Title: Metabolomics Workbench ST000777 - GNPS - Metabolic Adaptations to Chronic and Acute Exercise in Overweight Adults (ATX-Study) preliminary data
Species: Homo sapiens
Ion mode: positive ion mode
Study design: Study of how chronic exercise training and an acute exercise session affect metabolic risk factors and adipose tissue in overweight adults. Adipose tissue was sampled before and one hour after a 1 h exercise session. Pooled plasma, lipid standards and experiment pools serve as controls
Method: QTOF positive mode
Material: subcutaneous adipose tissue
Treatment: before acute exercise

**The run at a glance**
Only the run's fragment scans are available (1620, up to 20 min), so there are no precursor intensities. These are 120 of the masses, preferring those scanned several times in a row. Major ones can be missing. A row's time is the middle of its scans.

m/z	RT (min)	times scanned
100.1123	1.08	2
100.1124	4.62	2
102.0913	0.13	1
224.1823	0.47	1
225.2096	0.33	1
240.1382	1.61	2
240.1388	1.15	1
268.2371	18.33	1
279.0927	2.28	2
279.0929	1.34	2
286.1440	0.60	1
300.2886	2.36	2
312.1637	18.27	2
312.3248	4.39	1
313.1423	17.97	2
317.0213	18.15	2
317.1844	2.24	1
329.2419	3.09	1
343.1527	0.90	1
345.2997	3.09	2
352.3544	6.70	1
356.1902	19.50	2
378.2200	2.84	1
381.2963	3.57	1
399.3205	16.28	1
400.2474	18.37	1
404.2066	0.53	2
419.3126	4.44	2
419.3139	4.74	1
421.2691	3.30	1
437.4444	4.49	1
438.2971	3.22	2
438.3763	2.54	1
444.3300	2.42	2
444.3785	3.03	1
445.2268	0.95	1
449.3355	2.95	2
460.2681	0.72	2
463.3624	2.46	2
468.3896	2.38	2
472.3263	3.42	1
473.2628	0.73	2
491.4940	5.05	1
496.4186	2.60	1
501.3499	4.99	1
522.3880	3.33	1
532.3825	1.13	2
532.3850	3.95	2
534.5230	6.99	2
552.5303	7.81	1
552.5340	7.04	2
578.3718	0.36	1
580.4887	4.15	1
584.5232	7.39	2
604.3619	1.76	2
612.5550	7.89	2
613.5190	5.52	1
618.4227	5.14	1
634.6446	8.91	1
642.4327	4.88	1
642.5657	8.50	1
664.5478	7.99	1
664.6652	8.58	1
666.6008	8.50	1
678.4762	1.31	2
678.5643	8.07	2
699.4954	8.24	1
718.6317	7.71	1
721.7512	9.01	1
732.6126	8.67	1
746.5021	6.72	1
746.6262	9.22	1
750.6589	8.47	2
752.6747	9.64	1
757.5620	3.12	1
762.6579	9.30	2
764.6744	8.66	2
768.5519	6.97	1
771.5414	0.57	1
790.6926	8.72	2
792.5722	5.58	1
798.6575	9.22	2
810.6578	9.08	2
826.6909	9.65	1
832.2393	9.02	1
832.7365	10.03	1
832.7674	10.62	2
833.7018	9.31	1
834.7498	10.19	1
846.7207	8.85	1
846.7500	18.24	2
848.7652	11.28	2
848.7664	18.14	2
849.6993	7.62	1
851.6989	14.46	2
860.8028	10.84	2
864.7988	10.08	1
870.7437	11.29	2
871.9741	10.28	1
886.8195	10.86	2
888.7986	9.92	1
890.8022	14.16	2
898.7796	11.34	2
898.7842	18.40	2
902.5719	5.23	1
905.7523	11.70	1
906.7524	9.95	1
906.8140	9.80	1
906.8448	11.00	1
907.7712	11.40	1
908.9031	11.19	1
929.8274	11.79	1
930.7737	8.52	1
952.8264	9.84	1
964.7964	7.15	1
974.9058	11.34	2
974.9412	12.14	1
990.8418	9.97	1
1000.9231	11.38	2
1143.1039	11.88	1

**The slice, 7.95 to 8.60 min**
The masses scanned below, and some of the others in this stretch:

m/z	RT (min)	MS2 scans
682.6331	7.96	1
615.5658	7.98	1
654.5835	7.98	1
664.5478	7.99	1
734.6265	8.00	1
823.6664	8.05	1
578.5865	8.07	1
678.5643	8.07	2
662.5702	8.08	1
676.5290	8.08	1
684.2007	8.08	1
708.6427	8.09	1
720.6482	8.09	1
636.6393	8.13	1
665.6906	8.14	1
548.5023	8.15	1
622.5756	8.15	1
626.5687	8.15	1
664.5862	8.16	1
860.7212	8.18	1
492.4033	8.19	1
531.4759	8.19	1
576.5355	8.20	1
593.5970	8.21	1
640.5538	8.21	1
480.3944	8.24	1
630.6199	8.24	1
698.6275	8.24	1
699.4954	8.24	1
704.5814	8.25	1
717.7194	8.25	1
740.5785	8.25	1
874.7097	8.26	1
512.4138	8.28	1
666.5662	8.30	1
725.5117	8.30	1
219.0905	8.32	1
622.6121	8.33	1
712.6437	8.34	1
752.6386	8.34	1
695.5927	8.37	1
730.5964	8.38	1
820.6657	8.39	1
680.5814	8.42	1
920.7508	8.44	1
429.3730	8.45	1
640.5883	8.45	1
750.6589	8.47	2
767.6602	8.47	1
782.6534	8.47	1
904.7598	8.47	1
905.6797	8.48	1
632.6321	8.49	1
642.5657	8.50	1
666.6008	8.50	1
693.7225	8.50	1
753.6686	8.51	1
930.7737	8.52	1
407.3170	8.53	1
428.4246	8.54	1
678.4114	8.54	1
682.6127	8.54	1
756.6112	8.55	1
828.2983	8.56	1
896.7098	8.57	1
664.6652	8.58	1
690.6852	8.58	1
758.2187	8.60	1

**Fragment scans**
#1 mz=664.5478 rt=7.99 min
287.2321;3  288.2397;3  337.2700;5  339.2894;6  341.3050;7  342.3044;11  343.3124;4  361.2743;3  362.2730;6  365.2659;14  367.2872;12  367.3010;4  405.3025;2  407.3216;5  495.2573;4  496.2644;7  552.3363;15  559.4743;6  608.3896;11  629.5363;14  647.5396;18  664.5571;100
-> No confident match or formula.

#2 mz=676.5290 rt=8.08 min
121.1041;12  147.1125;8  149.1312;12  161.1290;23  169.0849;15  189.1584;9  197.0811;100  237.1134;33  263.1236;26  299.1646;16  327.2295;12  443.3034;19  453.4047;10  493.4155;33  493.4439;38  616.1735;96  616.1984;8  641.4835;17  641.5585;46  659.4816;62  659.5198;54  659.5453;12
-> By mass alone: 147.1125 C6H15N2O2+.

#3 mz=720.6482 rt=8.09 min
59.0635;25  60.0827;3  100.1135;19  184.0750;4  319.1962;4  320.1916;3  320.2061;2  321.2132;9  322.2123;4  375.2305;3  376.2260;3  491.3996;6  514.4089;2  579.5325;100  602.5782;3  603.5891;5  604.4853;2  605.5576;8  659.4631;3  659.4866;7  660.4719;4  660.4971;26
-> Tentative formulas, best first: C45H86NO5+ 0.42.

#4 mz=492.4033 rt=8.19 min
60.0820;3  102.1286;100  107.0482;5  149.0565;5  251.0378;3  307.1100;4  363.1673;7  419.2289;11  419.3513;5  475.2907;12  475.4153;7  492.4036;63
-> Tentative formulas, best first: C30H54NO4+ 0.45. By mass alone: 102.1286 C6H16N+.

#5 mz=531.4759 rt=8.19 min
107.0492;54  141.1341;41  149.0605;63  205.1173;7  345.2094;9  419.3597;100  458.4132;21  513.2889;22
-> Ion formula probably C35H63O3+.

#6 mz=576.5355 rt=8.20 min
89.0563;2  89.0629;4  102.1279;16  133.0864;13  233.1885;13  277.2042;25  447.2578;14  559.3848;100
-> By mass alone: 133.0864 C6H13O3+, 102.1279 C6H16N+.

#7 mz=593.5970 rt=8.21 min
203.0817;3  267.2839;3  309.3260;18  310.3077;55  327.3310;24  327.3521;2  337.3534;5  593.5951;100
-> Ion formula C38H77N2O2+; adduct and structure open. This scan alone may not settle the call.

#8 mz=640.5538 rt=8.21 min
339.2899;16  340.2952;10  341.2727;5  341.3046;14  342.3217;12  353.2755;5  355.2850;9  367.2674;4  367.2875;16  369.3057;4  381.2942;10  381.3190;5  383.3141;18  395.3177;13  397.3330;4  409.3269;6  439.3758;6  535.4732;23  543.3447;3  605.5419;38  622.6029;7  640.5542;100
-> Ion formula probably C38H74NO6+.

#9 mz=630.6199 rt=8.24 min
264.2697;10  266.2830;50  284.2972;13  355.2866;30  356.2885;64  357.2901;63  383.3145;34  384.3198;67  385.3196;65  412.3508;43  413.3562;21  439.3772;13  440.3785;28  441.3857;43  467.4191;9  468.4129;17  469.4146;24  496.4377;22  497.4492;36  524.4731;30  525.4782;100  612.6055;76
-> Fragment formulas: 612.6055 C42H78NO+, 266.2830 C18H36N+, 264.2697 C18H34N+. Ion formula probably C42H80NO2+.

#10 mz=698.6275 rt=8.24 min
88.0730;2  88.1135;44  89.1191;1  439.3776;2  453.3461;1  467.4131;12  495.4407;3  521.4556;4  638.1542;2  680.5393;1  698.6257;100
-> Assigned ions: 495.4407 C31H59O4+, 439.3776 C27H51O4+. Ion formula C42H84NO6+; adduct and structure open.

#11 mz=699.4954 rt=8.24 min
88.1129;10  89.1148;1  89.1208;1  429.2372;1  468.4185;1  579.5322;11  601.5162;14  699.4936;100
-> Ion formula probably C39H72O8P+. Class: Glycerophospholipids.

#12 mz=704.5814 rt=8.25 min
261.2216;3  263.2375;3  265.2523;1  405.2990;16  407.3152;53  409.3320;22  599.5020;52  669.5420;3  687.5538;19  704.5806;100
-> Peaks explained: 599.5020 C39H67O4+, 407.3152 C25H43O4+. Likely formula C43H74O6 ([M+NH4]+, ion C43H78NO6+). Class: Glycerolipids.

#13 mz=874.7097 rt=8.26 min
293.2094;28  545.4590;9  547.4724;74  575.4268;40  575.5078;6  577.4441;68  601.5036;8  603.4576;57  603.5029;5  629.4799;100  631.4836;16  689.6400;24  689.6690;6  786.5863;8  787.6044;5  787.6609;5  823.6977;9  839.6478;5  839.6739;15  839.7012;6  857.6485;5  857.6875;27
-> Fragment formulas: 629.4799 C39H65O6+, 547.4724 C35H63O4+. Ion formula probably C53H96NO8+.

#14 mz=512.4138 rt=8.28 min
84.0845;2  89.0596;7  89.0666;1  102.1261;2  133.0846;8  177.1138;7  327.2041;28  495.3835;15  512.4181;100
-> Ion formula probably C26H58NO8+. This spectrum alone may not be enough to confirm it.

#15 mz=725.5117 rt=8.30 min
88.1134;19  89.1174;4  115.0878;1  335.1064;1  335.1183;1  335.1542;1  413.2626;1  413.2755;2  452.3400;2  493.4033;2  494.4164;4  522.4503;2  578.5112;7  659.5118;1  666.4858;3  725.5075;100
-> Comes out with scan 12, and together they fit one molecule, C43H74O6, as [M+NH4]+ there and [M+K]+ here. The ion is then C43H74KO6+.

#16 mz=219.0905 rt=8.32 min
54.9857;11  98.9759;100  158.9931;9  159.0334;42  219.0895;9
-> Reads as metal adduct ion.

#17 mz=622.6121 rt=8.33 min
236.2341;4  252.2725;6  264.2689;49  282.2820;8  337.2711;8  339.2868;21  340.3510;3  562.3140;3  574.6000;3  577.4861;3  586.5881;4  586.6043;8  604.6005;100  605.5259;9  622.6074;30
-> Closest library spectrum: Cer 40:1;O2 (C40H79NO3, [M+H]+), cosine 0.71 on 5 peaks; too weak to name it. Tentative formulas, best first: C40H80NO3+ 0.93. Top candidate: [M+H]+ of C40H79NO3. Under C40H80NO3+: assigned ions: 604.6005 C40H78NO2+, 264.2689 C18H34N+.

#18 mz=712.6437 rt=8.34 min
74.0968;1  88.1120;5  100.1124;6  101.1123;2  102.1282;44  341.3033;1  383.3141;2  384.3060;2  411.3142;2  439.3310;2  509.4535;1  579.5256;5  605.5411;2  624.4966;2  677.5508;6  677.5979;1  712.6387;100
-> Tentative formulas, best first: C43H86NO6+ 0.73. By mass alone: 102.1282 C6H16N+, 100.1124 C6H14N+, 88.1120 C5H14N+.

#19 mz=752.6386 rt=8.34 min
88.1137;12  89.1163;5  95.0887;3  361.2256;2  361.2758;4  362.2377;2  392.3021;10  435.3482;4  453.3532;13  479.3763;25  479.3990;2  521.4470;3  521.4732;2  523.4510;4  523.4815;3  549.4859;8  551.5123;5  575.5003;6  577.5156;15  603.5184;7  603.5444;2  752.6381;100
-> Fragment formulas: 577.5156 C37H69O4+, 549.4859 C35H65O4+, 479.3763 C29H51O5+, 392.3021 C20H42NO6+. Ion formula probably C45H86NO7+.

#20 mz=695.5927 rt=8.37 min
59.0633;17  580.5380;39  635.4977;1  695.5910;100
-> Ion formula C41H79N2O6+; adduct and structure open. Another ion of the same compound would help confirm this.

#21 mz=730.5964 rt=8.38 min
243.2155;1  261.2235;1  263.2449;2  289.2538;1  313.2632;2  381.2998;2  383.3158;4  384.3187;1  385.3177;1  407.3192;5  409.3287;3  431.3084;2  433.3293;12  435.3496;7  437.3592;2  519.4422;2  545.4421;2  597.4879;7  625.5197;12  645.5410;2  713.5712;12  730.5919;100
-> triacylglycerol; TG 42:5; C45H76O6; [M+NH4]+.

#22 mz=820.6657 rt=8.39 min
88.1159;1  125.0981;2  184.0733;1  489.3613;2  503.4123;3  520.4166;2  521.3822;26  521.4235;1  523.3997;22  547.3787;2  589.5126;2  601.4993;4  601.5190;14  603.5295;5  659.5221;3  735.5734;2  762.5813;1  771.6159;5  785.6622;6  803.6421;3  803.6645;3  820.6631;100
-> Likely formula C49H86O8 ([M+NH4]+, ion C49H90NO8+).

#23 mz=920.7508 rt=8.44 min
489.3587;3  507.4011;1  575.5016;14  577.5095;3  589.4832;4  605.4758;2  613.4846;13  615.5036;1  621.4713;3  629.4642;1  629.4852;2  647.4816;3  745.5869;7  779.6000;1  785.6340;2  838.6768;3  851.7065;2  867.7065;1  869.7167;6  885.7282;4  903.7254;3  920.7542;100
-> Ion formula probably C55H102NO9+. Class: Glycerolipids.

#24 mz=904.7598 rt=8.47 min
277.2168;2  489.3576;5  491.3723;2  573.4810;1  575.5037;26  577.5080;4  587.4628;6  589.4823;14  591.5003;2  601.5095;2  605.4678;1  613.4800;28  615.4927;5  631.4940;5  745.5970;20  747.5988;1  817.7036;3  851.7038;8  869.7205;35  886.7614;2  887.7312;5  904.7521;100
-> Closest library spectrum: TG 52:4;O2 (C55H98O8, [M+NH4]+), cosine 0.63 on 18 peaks; too weak to name it.

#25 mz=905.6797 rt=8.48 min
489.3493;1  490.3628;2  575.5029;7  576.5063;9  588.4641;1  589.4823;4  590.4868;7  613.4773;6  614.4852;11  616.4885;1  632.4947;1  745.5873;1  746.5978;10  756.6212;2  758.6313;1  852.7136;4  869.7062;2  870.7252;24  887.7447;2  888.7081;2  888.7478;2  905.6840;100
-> Ion formula probably C55H94NaO8+. Class: Glycerolipids. Another ion of the same compound would help confirm this.

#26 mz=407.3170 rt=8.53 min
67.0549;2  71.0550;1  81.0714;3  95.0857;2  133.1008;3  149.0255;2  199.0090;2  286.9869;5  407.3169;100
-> By mass alone: 133.1008 C10H13+, 95.0857 C7H11+, 67.0549 C5H7+.

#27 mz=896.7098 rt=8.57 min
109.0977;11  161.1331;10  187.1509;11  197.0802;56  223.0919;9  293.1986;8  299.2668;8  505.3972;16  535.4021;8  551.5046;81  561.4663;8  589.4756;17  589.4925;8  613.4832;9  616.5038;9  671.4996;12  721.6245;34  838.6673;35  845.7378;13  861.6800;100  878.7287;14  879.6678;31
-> By mass alone: 161.1331 C12H17+.

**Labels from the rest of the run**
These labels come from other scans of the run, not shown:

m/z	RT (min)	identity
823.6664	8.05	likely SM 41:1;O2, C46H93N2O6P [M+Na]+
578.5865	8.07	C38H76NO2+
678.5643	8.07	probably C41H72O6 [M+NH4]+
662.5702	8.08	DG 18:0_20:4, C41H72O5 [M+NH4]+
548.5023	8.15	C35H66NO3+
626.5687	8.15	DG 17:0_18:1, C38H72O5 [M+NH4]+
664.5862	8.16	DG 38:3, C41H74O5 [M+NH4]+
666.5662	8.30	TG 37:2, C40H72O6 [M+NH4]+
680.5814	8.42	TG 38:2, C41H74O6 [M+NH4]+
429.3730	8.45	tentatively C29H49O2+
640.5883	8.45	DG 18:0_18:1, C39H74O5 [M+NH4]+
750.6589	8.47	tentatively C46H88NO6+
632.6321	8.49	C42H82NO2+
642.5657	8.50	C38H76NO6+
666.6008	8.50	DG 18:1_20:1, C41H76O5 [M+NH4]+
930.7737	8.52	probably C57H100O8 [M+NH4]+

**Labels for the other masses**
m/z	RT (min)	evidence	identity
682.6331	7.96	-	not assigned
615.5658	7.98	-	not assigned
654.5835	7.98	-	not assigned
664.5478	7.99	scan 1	not assigned
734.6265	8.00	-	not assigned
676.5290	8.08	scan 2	not assigned
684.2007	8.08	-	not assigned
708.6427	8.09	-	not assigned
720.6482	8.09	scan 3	not assigned
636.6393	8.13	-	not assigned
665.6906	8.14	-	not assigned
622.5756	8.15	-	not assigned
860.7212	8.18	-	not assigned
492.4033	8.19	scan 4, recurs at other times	not assigned (perhaps background, or a peak's tail)
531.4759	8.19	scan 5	tentatively C35H63O3+
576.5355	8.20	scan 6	not assigned
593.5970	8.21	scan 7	probably C38H77N2O2+
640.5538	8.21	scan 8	tentatively C38H74NO6+
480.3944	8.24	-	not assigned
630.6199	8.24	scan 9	tentatively C42H80NO2+
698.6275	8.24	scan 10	probably C42H84NO6+
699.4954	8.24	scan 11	tentatively C39H72O8P+
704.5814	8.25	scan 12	probably C43H74O6 [M+NH4]+
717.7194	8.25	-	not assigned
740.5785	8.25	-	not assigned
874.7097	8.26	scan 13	tentatively C53H96NO8+
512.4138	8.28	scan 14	tentatively C26H58NO8+
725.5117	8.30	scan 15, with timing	probably [M+K]+ of the molecule that gives 704.5814 (C43H74O6)
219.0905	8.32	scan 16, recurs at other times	probably a metal adduct ion (perhaps background, or a peak's tail)
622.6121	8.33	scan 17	not assigned
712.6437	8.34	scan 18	not assigned
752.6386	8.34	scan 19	tentatively C45H86NO7+
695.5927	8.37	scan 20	probably C41H79N2O6+
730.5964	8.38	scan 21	TG 42:5, C45H76O6 [M+NH4]+
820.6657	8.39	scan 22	probably C49H86O8 [M+NH4]+
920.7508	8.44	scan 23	tentatively C55H102NO9+
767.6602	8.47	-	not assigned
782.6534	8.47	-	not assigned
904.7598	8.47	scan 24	not assigned
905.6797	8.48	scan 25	tentatively C55H94NaO8+
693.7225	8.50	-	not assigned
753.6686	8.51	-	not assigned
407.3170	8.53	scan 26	not assigned
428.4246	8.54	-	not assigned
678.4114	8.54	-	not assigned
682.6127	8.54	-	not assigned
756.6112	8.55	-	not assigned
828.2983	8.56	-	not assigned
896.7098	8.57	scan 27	not assigned
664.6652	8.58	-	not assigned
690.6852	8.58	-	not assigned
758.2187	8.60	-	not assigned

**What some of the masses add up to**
- At 8.25 min, 2 masses probably come from one molecule, C43H74O6: 704.5814 [M+NH4]+ and 725.5117 [M+K]+.